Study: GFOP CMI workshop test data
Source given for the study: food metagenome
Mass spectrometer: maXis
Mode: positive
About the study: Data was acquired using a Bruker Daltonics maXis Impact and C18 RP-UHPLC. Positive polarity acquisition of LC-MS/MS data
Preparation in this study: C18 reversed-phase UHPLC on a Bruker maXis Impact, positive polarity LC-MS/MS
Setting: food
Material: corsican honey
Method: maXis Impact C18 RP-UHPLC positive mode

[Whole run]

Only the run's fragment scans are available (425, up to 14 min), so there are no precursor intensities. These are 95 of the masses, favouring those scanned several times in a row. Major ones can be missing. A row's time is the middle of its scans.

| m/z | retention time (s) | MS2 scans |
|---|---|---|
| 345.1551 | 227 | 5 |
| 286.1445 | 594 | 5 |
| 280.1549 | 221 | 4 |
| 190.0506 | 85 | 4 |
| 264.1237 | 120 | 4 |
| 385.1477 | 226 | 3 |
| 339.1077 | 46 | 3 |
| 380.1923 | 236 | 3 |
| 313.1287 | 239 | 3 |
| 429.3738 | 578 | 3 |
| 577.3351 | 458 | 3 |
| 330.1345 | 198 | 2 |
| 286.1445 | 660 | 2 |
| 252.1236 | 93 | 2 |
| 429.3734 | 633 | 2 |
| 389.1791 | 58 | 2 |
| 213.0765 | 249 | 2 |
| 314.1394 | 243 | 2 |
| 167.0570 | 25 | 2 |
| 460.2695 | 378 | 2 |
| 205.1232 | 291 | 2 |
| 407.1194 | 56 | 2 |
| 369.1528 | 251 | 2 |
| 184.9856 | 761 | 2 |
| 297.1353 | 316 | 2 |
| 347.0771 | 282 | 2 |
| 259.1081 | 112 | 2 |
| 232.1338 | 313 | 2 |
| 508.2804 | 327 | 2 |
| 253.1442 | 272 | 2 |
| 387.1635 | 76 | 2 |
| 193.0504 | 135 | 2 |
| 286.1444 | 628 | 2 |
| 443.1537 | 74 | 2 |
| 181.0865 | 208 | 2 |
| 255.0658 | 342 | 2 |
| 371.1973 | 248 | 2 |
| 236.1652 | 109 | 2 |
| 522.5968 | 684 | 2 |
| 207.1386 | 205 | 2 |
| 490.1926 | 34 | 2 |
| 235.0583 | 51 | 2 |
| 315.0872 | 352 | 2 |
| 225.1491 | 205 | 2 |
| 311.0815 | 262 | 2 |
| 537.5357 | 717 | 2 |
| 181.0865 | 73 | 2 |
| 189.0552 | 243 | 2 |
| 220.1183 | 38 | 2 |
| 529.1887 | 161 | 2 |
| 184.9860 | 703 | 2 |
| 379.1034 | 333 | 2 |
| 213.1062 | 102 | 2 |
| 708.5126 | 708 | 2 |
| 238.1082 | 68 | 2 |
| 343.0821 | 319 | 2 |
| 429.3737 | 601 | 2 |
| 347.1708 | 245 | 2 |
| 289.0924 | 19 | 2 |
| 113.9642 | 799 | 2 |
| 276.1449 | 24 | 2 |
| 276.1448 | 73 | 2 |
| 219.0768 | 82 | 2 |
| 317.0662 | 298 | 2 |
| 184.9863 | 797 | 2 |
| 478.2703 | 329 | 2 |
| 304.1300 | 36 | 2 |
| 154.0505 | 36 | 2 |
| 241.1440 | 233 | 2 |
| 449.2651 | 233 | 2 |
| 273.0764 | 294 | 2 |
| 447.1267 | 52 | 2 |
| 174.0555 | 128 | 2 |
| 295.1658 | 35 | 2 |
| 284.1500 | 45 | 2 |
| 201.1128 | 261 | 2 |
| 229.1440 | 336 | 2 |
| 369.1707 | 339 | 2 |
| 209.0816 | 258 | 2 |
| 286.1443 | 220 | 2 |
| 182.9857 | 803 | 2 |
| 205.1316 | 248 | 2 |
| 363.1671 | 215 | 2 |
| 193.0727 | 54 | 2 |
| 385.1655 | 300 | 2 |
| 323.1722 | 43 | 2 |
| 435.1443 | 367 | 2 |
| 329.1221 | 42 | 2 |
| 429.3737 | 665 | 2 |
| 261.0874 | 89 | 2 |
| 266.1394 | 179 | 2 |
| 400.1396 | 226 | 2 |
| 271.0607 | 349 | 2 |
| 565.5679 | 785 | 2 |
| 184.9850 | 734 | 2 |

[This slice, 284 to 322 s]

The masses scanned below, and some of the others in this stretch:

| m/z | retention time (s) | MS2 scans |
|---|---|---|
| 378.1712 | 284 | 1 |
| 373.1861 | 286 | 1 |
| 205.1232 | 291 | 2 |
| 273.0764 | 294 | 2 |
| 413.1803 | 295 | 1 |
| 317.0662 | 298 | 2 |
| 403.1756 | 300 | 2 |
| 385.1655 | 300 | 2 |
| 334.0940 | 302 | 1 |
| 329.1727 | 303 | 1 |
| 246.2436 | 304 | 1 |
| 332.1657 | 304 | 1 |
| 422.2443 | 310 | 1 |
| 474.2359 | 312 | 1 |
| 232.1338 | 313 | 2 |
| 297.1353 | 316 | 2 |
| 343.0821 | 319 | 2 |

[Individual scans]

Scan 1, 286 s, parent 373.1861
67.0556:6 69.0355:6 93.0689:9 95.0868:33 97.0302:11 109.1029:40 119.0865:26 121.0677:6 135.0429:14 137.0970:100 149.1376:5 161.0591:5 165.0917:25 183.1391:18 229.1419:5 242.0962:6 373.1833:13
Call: Low-mass fragments fit 137.0970 C9H13O+, 119.0865 C9H11+. No formula scored well. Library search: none.

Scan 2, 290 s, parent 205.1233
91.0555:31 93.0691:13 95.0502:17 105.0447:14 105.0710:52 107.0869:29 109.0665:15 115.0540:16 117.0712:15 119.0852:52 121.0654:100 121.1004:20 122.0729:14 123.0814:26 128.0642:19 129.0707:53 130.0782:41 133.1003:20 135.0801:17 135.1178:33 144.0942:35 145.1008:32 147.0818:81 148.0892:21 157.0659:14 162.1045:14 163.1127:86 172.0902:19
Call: The ion is C13H17O2+. Confidence 1.00.
Peaks:
- 91.0555 = C7H7+
- 95.0502 = C6H7O+
- 105.0710 = C8H9+
- 107.0869 = C8H11+ (C5H6O2 lost)
- 115.0540 = C9H7+ (C4H10O2 lost)
- 117.0712 = C9H9+ (C4H8O2 lost)
- 119.0852 = C9H11+ (C4H6O2 lost)
- 121.0654 = C8H9O+ (C5H8O lost)
- 122.0729 = C8H10O+•
- 123.0814 = C8H11O+ (C5H6O lost)
- 129.0707 = C10H9+ (C3H8O2 lost)
- 130.0782 = C10H10+•
- 135.0801 = C9H11O+ (C4H6O lost)
- 135.1178 = C10H15+ (C3H2O2 lost)
- 144.0942 = C11H12+•
- 145.1008 = C11H13+ (C2H4O2 lost)
- 147.0818 = C10H11O+ (C3H6O lost)
- 148.0892 = C10H12O+•
- 157.0659 = C11H9O+
- 162.1045 = C11H14O+•
- 163.1127 = C11H15O+ (C2H2O lost)

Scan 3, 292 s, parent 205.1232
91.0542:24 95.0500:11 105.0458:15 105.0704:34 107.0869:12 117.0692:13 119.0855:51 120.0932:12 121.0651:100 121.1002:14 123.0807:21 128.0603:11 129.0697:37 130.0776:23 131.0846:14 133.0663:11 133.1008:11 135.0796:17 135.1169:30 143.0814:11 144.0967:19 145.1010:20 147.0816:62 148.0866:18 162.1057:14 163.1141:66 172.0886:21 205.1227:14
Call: Ion formula probably C13H17O2+. The call may need more than this one scan. Confidence 0.76.
Peaks:
- 91.0542 = C7H7+
- 95.0500 = C6H7O+
- 105.0704 = C8H9+
- 107.0869 = C8H11+ (C5H6O2 lost)
- 119.0855 = C9H11+ (C4H6O2 lost)
- 120.0932 = C9H12+•
- 121.0651 = C8H9O+ (C5H8O lost)
- 123.0807 = C8H11O+ (C5H6O lost)
- 129.0697 = C10H9+ (C3H8O2 lost)
- 130.0776 = C10H10+•
- 133.0663 = C9H9O+ (C4H8O lost)
- 133.1008 = C10H13+ (C3H4O2 lost)
- 135.1169 = C10H15+ (C3H2O2 lost)
- 145.1010 = C11H13+ (C2H4O2 lost)
- 147.0816 = C10H11O+ (C3H6O lost)
- 172.0886 = C12H12O+•
- 205.1227 = precursor

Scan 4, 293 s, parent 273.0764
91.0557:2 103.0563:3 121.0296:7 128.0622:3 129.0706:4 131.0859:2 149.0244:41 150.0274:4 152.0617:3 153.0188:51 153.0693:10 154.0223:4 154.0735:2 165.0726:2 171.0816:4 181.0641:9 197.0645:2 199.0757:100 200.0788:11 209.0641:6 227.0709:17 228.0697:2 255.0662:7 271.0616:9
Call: Tentatively Pinobanksin, O=C1c2c(O)cc(O)cc2OC(c2ccccc2)C1O (C15H12O5, [M+H]+). Confidence 0.65. Class: Flavonoids.
Peaks:
- 121.0296 = C7H5O2+
- 149.0244 = C8H5O3+
- 153.0188 = C7H5O4+
- 171.0816 = C12H11O+
- 199.0757 = C13H11O2+ (C2H2O3 lost)
- 227.0709 = C14H11O3+ (CH2O2 lost)
- 255.0662 = C15H11O4+ (H2O lost)
Possible structures for C15H12O5 [M+H]+ (probability):
- Pinobanksin, O=C1c2c(O)cc(O)cc2OC(c2ccccc2)C1O: 0.65
- 4,6,7-trihydroxy-3-phenyl-3,4-dihydrochromen-2-one, O=C1Oc2cc(O)c(O)cc2C(O)C1c1ccccc1: 0.05
- something else: 0.30

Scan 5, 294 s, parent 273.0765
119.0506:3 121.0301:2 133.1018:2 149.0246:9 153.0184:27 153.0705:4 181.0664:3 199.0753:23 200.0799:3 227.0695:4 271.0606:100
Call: Ion C15H13O5+, likely [M+H]+ of C15H12O5; structure open.

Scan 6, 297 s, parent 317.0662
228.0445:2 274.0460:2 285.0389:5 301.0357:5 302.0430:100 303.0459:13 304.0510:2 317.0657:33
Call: The ion is C16H13O7+. Confidence 1.00. Class: Flavonoids.
Peaks:
- 301.0357 = C15H9O7+ (CH4 lost)
- 302.0430 = C15H10O7+•
- 317.0657 = precursor

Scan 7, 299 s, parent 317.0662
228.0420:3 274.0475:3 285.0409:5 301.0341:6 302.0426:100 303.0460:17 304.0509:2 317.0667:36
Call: The ion is C16H13O7+. Confidence 1.00.
Peaks:
- 285.0409 = C15H9O6+ (CH4O lost)
- 302.0426 = C15H10O7+•
- 317.0667 = precursor

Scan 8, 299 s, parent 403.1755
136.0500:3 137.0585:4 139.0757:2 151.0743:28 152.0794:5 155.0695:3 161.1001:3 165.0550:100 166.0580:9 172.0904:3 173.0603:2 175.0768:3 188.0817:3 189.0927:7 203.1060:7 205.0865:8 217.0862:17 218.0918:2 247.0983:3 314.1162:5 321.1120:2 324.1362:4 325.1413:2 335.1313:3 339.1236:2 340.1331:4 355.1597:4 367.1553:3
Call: Ion formula probably C22H27O7+. This ion alone may not settle the call. Confidence 0.84.
Peaks:
- 165.0550 = C9H9O3+
- 189.0927 = C12H13O2+
- 205.0865 = C12H13O3+
- 217.0862 = C13H13O3+

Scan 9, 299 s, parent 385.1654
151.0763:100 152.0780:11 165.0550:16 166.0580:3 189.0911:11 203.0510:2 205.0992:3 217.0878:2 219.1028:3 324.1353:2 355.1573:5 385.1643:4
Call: The ion is C22H25O6+. Confidence 0.99.
Peaks:
- 151.0763 = C9H11O2+
- 165.0550 = C9H9O3+
- 189.0911 = C12H13O2+
- 385.1643 = precursor

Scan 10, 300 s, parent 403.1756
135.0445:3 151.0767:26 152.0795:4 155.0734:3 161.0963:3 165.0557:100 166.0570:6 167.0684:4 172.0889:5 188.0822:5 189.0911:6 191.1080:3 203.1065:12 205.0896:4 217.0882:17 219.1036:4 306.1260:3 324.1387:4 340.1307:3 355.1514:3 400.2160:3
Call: [M+H]+ of C22H26O7; a weak lead is Magnone a, COc1ccc(C(=O)C2COC(c3ccc(OC)c(OC)c3)C2CO)cc1OC or something close to it. Confidence 0.52. Class: Furanoid lignans.
Peaks:
- 151.0767 = C9H11O2+
- 165.0557 = C9H9O3+
- 189.0911 = C12H13O2+
Possible structures for C22H26O7 [M+H]+ (probability):
- Magnone a, COc1ccc(C(=O)C2COC(c3ccc(OC)c(OC)c3)C2CO)cc1OC: 0.33
- something else: 0.67

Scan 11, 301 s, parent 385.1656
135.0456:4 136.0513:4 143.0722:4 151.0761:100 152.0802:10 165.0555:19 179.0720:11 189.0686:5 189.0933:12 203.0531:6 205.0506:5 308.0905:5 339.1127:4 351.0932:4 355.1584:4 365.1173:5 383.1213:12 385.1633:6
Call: The ion is C22H25O6+. This ion alone may not settle the call. Confidence 0.97.
Peaks:
- 135.0456 = C8H7O2+
- 151.0761 = C9H11O2+
- 165.0555 = C9H9O3+
- 179.0720 = C10H11O3+
- 205.0506 = C11H9O4+
- 385.1633 = precursor

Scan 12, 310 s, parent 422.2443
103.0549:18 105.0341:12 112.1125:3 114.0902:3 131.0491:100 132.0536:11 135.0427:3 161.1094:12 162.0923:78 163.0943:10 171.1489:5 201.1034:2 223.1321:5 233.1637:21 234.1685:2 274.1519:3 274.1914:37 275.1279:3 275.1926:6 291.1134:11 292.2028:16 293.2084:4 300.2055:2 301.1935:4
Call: Ion C25H32N3O3+, likely [M+H]+ of C25H31N3O3; structure open. Confidence 0.74.
Peaks:
- 103.0549 = C8H7+
- 105.0341 = C7H5O+
- 131.0491 = C9H7O+
- 162.0923 = C10H12NO+
- 291.1134 = C18H15N2O2+
- 292.2028 = C16H26N3O2+
Possible structures for C25H31N3O3 [M+H]+ (probability):
- O=CNCCCCCN(CCCNC(=O)c1ccccc1)C(=O)C=Cc1ccccc1 (in silico): 0.15
- something else: 0.85

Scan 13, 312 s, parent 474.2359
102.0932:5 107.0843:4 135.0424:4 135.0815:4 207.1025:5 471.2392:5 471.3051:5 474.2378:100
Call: Ion C26H33N3NaO4+, likely [M+Na]+ of C26H33N3O4; structure open. This ion alone may not settle the call. Confidence 0.75.
Peaks:
- 135.0424 = C6H8NaO2+
- 135.0815 = C9H11O+
- 207.1025 = C12H15O3+
- 474.2378 = precursor

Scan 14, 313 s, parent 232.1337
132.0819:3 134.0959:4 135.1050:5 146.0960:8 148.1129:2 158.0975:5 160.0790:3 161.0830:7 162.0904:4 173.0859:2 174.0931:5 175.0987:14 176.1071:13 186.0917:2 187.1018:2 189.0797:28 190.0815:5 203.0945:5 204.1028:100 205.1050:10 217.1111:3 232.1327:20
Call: Ion C14H18NO2+, likely [M+H]+ of C14H17NO2; structure open. Confidence 0.71.
Peaks:
- 158.0975 = C11H12N+ (C3H6O2 lost)
- 176.1071 = C11H14NO+ (C3H4O lost)
- 189.0797 = C11H11NO2+•
- 204.1028 = C12H14NO2+ (C2H4 lost)
- 232.1327 = precursor
Possible structures for C14H17NO2 [M+H]+ (probability):
- 6-ethoxy-2,2,4-trimethylquinolin-8-one, CCOC1=CC(=O)C2=NC(C)(C)C=C(C)C2=C1: 0.17
- something else: 0.83

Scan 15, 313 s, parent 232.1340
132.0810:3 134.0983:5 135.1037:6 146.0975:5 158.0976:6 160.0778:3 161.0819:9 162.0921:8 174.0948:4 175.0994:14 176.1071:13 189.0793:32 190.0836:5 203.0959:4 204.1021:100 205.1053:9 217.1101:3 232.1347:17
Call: Ion C14H18NO2+, likely [M+H]+ of C14H17NO2; structure open. Confidence 0.71.
Peaks:
- 146.0975 = C10H12N+ (C4H6O2 lost)
- 158.0976 = C11H12N+ (C3H6O2 lost)
- 162.0921 = C10H12NO+ (C4H6O lost)
- 175.0994 = C11H13NO+•
- 176.1071 = C11H14NO+ (C3H4O lost)
- 189.0793 = C11H11NO2+•
- 204.1021 = C12H14NO2+ (C2H4 lost)
- 232.1347 = precursor
Possible structures for C14H17NO2 [M+H]+ (probability):
- 6-ethoxy-2,2,4-trimethylquinolin-8-one, CCOC1=CC(=O)C2=NC(C)(C)C=C(C)C2=C1: 0.17
- something else: 0.83

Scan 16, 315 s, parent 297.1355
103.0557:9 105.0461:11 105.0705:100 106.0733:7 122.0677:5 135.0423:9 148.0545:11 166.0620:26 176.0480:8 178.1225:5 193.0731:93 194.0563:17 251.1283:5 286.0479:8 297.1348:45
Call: Low-mass fragments fit 105.0705 C8H9+. Formula candidates: C16H17N4O2+ 0.48. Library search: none.

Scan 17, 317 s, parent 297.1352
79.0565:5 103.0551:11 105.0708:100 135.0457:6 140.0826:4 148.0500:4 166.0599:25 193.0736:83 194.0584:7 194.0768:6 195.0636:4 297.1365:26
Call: Formula candidates: C16H17N4O2+ 0.53. Top candidate: [M+H]+ of C16H16N4O2. If C16H17N4O2+: assigned ions: 193.0736 C8H9N4O2+, 140.0826 C6H10N3O+, 105.0708 C8H9+, 103.0551 C8H7+. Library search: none.

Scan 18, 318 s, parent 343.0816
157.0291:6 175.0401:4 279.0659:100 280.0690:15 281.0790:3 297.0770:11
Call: The ion is C18H15O7+. Confidence 0.99.
Peaks:
- 175.0401 = C10H7O3+
- 279.0659 = C17H11O4+ (CH2O2 + H2O lost)
- 297.0770 = C17H13O5+ (CH2O2 lost)

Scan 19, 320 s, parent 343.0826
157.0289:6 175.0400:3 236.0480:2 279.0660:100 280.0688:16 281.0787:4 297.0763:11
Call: The ion is C18H15O7+. Confidence 0.99.
Peaks:
- 279.0660 = C17H11O4+ (CH2O2 + H2O lost)
- 297.0763 = C17H13O5+ (CH2O2 lost)

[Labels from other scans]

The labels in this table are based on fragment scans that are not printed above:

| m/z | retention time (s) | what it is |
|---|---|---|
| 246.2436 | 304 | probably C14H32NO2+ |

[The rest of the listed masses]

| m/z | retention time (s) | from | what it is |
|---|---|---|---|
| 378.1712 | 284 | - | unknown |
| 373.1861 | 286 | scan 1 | unknown |
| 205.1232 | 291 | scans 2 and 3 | C13H17O2+ |
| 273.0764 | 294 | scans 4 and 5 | tentatively Pinobanksin, C15H12O5 [M+H]+ |
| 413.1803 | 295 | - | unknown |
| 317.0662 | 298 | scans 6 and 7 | C16H13O7+ |
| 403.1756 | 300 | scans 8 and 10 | tentatively Magnone a or an isomer, C22H26O7 [M+H]+ |
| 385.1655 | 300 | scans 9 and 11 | C22H25O6+ |
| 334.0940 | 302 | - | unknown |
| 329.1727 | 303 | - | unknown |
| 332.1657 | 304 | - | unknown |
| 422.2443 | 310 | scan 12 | probably C25H31N3O3 [M+H]+ |
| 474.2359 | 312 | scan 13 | probably C26H33N3O4 [M+Na]+ |
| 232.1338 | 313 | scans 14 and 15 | probably C14H17NO2 [M+H]+ |
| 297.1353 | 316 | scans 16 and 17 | unknown |
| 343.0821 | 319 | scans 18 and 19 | C18H15O7+ |